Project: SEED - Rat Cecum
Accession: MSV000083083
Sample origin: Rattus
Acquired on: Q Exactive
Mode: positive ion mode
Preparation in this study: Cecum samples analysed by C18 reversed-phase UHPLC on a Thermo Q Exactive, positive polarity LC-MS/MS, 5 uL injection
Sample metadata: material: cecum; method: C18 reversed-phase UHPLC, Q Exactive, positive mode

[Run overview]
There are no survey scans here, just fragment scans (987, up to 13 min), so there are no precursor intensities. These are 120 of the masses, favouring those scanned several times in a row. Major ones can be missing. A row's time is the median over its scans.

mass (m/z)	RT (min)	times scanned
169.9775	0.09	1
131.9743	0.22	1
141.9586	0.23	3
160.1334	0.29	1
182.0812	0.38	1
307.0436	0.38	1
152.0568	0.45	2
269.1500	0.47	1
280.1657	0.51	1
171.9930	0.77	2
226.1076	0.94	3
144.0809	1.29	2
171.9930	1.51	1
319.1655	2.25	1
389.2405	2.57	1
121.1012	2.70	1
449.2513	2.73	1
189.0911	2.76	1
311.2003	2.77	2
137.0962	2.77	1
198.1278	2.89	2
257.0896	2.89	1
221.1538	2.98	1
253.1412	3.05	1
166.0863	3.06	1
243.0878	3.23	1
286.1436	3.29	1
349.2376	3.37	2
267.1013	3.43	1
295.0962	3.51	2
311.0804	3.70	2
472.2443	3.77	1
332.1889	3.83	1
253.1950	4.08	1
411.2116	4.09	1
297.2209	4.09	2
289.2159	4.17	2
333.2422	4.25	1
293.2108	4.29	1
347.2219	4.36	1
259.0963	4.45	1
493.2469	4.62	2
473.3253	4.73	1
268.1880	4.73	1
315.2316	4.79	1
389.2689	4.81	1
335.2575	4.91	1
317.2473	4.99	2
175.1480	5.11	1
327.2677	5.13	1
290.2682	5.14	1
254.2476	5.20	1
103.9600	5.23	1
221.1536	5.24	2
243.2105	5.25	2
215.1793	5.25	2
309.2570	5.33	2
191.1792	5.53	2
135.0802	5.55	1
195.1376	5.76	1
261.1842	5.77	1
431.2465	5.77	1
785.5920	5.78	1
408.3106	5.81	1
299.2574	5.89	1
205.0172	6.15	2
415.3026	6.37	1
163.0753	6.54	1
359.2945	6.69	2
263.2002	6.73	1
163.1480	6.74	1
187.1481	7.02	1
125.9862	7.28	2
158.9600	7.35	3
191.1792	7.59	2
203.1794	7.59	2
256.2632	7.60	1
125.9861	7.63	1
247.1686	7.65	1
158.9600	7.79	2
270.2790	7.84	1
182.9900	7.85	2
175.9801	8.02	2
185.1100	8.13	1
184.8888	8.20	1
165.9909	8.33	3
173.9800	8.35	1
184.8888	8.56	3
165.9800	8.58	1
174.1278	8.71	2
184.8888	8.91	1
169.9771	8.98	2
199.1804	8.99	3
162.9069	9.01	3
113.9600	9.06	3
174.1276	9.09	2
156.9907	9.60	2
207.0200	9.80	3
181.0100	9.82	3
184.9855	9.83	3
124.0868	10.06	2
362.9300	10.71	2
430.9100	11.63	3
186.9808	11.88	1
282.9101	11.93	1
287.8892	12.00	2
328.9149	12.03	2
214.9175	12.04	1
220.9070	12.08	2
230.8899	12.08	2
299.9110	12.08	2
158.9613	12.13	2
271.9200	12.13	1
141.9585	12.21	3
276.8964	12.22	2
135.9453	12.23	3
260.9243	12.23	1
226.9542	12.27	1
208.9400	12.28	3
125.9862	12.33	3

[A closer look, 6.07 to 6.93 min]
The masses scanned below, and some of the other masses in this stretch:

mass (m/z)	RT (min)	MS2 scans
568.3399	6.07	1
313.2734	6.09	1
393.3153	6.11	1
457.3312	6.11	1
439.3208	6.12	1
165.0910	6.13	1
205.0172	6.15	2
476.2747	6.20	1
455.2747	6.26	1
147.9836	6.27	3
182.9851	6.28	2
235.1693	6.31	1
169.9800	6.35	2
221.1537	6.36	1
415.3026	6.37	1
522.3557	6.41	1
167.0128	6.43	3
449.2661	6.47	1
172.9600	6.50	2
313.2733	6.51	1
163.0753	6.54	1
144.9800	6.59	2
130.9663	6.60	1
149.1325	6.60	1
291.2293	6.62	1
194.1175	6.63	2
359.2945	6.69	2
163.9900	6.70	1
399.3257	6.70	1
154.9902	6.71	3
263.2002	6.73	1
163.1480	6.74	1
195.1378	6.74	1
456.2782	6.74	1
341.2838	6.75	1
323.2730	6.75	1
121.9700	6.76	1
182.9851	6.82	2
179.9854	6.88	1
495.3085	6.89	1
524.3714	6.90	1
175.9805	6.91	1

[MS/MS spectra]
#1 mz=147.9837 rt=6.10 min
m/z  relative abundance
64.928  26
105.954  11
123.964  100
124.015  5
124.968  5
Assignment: Likely inorganic or metal-containing ion. (p = 0.80)

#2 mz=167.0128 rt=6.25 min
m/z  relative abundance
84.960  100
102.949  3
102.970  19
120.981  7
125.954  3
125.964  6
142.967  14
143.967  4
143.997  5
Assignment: Likely inorganic or metal-containing ion. (p = 0.80)

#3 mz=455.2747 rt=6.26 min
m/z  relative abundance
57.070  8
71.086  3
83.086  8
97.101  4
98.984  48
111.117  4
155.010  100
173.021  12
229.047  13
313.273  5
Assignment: Tentatively the lipid LPG O-15:1 (C21H43O8P, [M+H]+). (p = 0.50).
Peaks:
- m/z 313.273 C19H37O3+
- m/z 229.047 C6H14O7P+
- m/z 173.021 C3H10O6P+
- m/z 155.010 C3H8O5P+
- m/z 98.984 H4O4P+
- m/z 83.086 C6H11+
- m/z 57.070 C4H9+

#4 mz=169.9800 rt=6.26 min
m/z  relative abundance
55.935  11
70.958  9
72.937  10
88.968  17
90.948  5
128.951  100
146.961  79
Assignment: Likely inorganic or metal-containing ion. (p = 0.80)

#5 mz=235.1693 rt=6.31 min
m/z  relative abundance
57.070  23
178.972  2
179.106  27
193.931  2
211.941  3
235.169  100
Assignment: C15H23O2+; most likely C15H22O2 as [M+H]+. No structure assigned. (p = 0.83).
Possible structures for C15H22O2 [M+H]+ (probability):
- 3,5-Ditert-butyl-4-hydroxybenzaldehyde, CC(C)(C)c1cc(C=O)cc(C(C)(C)C)c1O 0.44
- 3,5-Di-tert-butylsalicylaldehyde, CC(C)(C)c1cc(C=O)c(O)c(C(C)(C)C)c1 0.11
- 6-tert-butyl-2,2-dimethyl-3,4-dihydrochromen-7-ol, CC1(C)CCc2cc(C(C)(C)C)c(O)cc2O1 0.04
- none of these 0.41
Peaks:
- m/z 235.169 C15H23O2+ (precursor)
- m/z 179.106 C11H15O2+ loss of C4H8
- m/z 57.070 C4H9+

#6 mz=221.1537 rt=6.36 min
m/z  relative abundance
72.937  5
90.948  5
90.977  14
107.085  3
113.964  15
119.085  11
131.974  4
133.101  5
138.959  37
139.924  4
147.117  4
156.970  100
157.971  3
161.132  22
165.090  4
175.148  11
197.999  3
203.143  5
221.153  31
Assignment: Tentative composition C14H21O2+. Some main peaks are unassigned, so the spectrum may be mixed.

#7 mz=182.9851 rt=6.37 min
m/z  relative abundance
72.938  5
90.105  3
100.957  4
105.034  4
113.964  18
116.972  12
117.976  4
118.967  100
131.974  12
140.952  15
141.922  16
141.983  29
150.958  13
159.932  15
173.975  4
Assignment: Likely inorganic or metal-containing ion. (p = 0.80)

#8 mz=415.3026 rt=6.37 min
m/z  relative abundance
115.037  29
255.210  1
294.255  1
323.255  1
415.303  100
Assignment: Tentative composition C21H44NaO6+. This scan alone may not settle the call. (p = 0.88).
Peaks:
- m/z 415.303 C21H44NaO6+ (precursor)
- m/z 323.255 C18H36NaO3+ loss of C3H8O3
- m/z 115.037 C3H8NaO3+

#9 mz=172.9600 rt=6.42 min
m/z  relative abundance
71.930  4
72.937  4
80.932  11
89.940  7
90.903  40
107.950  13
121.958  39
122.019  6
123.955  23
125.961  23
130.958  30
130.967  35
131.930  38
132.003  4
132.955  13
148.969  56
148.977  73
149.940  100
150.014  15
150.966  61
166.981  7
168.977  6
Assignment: Likely inorganic or metal-containing ion. (p = 0.80)

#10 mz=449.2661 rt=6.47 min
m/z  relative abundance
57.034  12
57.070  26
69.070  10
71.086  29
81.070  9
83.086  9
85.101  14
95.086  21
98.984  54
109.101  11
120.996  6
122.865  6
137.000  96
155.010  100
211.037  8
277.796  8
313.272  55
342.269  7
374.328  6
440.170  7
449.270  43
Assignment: Tentative composition C22H42O7P+. This ion alone may not settle the call. (p = 0.68).
Peaks:
- m/z 449.270 C22H42O7P+ (precursor)
- m/z 211.037 C6H12O6P+
- m/z 155.010 C3H8O5P+
- m/z 137.000 C3H6O4P+
- m/z 109.101 C8H13+
- m/z 98.984 H4O4P+
- m/z 95.086 C7H11+
- m/z 85.101 C6H13+
- m/z 83.086 C6H11+
- m/z 81.070 C6H9+
- m/z 71.086 C5H11+
- m/z 69.070 C5H9+
- m/z 57.070 C4H9+
- m/z 57.034 C3H5O+

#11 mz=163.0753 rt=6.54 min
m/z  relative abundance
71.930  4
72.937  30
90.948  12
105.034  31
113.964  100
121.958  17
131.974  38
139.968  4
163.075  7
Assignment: Composition C10H11O2+; not identified further. Some main peaks are unassigned, so the spectrum may be mixed.

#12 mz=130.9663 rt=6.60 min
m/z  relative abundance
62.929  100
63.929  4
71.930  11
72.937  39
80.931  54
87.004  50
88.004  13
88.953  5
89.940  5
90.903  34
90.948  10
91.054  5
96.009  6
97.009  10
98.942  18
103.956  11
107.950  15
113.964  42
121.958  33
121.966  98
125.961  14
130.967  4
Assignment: Likely inorganic or metal-containing ion. (p = 0.80)

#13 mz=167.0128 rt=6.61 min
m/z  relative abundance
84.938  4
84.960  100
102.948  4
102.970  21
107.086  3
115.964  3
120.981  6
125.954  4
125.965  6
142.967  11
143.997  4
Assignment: Likely inorganic or metal-containing ion. (p = 0.80)

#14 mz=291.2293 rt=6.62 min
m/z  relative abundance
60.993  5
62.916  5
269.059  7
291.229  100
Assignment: Composition C17H32NaO2+; not identified further. This ion alone may not settle the call.

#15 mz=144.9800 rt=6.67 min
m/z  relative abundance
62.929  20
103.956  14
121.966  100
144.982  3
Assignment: Likely inorganic or metal-containing ion. This scan alone may not settle the call. (p = 0.78)

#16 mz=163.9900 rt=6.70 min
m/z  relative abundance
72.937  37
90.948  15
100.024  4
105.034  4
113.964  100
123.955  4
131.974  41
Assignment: Likely inorganic or metal-containing ion. (p = 0.80)

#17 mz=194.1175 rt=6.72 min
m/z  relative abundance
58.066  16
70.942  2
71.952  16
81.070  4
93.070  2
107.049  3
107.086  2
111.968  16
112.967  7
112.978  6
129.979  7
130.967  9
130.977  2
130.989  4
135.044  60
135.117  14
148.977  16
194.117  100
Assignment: C11H16NO2+; most likely C11H16NO2 as [M]+. No structure assigned. (p = 0.73).
Possible structures for C11H16NO2 [M]+ (probability):
- (4-carboxyphenyl)methyl-trimethylazanium, C[N+](C)(C)Cc1ccc(C(=O)O)cc1 0.53
- none of these 0.47
Peaks:
- m/z 194.117 C11H16NO2+ (precursor)
- m/z 135.117 C10H15+ loss of CHNO2
- m/z 135.044 C8H7O2+ loss of C3H9N
- m/z 107.049 C7H7O+ loss of C4H9NO
- m/z 81.070 C6H9+
- m/z 58.066 C3H8N+

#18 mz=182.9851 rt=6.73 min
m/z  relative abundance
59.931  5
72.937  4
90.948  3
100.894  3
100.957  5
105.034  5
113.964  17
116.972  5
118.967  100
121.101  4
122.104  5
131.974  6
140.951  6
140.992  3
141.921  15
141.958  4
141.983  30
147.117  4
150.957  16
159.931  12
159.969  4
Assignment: Likely inorganic or metal-containing ion. (p = 0.80)

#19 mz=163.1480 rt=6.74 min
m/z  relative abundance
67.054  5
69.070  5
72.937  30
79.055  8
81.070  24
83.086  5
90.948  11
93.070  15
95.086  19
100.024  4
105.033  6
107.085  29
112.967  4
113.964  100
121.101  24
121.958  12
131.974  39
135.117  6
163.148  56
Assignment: Composition C12H19+; not identified further. This scan alone may not settle the call. Some main peaks are unassigned, so the spectrum may be mixed.

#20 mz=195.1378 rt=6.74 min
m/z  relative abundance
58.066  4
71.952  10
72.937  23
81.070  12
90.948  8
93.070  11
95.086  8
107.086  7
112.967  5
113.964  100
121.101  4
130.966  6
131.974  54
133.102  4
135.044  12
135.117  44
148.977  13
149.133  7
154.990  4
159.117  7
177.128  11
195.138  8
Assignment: C12H19O2+; most likely C12H18O2 as [M+H]+. No structure assigned. Some main peaks are unassigned, so the spectrum may be mixed.

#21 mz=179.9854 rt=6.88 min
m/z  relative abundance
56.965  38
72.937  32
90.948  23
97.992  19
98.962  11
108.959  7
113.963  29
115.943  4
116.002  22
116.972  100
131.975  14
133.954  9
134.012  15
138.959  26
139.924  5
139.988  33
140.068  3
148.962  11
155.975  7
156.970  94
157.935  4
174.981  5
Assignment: Likely iron adduct ion: FeC5H6N3O+. (p = 0.94)

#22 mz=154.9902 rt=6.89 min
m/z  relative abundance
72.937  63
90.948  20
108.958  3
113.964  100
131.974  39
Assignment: Likely inorganic or metal-containing ion. (p = 0.80)

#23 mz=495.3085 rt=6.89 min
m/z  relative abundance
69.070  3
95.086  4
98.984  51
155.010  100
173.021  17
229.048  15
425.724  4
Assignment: C24H48O8P+; most likely C24H47O8P as [M+H]+. No structure assigned. (p = 0.99).
Peaks:
- m/z 229.048 C6H14O7P+
- m/z 173.021 C3H10O6P+
- m/z 155.010 C3H8O5P+
- m/z 98.984 H4O4P+
- m/z 95.086 C7H11+

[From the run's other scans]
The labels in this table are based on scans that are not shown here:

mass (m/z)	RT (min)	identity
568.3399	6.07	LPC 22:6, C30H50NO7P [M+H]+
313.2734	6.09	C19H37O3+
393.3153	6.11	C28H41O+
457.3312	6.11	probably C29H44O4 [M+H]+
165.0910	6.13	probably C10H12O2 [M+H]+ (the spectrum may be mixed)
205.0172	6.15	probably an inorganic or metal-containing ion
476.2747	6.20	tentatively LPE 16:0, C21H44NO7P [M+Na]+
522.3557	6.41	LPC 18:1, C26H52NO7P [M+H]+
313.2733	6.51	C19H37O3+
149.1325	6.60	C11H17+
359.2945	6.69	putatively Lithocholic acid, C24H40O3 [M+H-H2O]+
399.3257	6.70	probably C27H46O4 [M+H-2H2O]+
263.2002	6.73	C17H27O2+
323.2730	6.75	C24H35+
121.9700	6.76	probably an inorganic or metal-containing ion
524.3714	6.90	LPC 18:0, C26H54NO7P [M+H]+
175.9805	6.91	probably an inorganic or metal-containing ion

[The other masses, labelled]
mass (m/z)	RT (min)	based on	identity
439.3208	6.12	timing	probably [M+H-H2O]+ of the molecule that gives 457.3312 (C29H44O4)
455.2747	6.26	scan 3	tentatively LPG O-15:1, C21H43O8P [M+H]+
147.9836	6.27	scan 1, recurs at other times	probably an inorganic or metal-containing ion (perhaps background, or a peak's tail)
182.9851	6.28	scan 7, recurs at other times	probably an inorganic or metal-containing ion (perhaps background, or a peak's tail)
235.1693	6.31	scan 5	probably C15H22O2 [M+H]+
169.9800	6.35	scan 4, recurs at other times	probably an inorganic or metal-containing ion (perhaps background, or a peak's tail)
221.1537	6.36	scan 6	tentatively C14H21O2+ (the spectrum may be mixed)
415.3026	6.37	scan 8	tentatively C21H44NaO6+
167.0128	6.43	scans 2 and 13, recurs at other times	probably an inorganic or metal-containing ion (perhaps background, or a peak's tail)
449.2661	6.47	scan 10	tentatively C22H42O7P+
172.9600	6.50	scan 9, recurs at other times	probably an inorganic or metal-containing ion (perhaps background, or a peak's tail)
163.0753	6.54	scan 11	probably C10H11O2+ (the spectrum may be mixed)
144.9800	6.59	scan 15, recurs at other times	probably an inorganic or metal-containing ion (perhaps background, or a peak's tail)
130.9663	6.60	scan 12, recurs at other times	probably an inorganic or metal-containing ion (perhaps background, or a peak's tail)
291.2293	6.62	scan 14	probably C17H32NaO2+
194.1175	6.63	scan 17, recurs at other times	probably C11H16NO2 [M]+ (perhaps background, or a peak's tail)
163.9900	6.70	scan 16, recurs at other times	probably an inorganic or metal-containing ion (perhaps background, or a peak's tail)
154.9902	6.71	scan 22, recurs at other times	probably an inorganic or metal-containing ion (perhaps background, or a peak's tail)
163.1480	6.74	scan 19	probably C12H19+ (the spectrum may be mixed)
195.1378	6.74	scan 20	probably C12H18O2 [M+H]+ (the spectrum may be mixed)
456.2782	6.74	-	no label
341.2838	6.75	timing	probably [M+H-2H2O]+ of the molecule that gives 359.2945 (putatively Lithocholic acid)
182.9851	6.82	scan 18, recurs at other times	probably an inorganic or metal-containing ion (perhaps background, or a peak's tail)
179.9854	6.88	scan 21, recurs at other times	probably an iron adduct ion (perhaps background, or a peak's tail)
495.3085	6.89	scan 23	probably C24H47O8P [M+H]+

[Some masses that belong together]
- At 6.11 min, 2 masses probably come from one molecule, C29H44O4: 457.3312 [M+H]+ and 439.3208 [M+H-H2O]+.
- At 6.69 min, 2 masses probably come from one molecule, putatively Lithocholic acid (C24H40O3): 359.2945 [M+H-H2O]+ and 341.2838 [M+H-2H2O]+.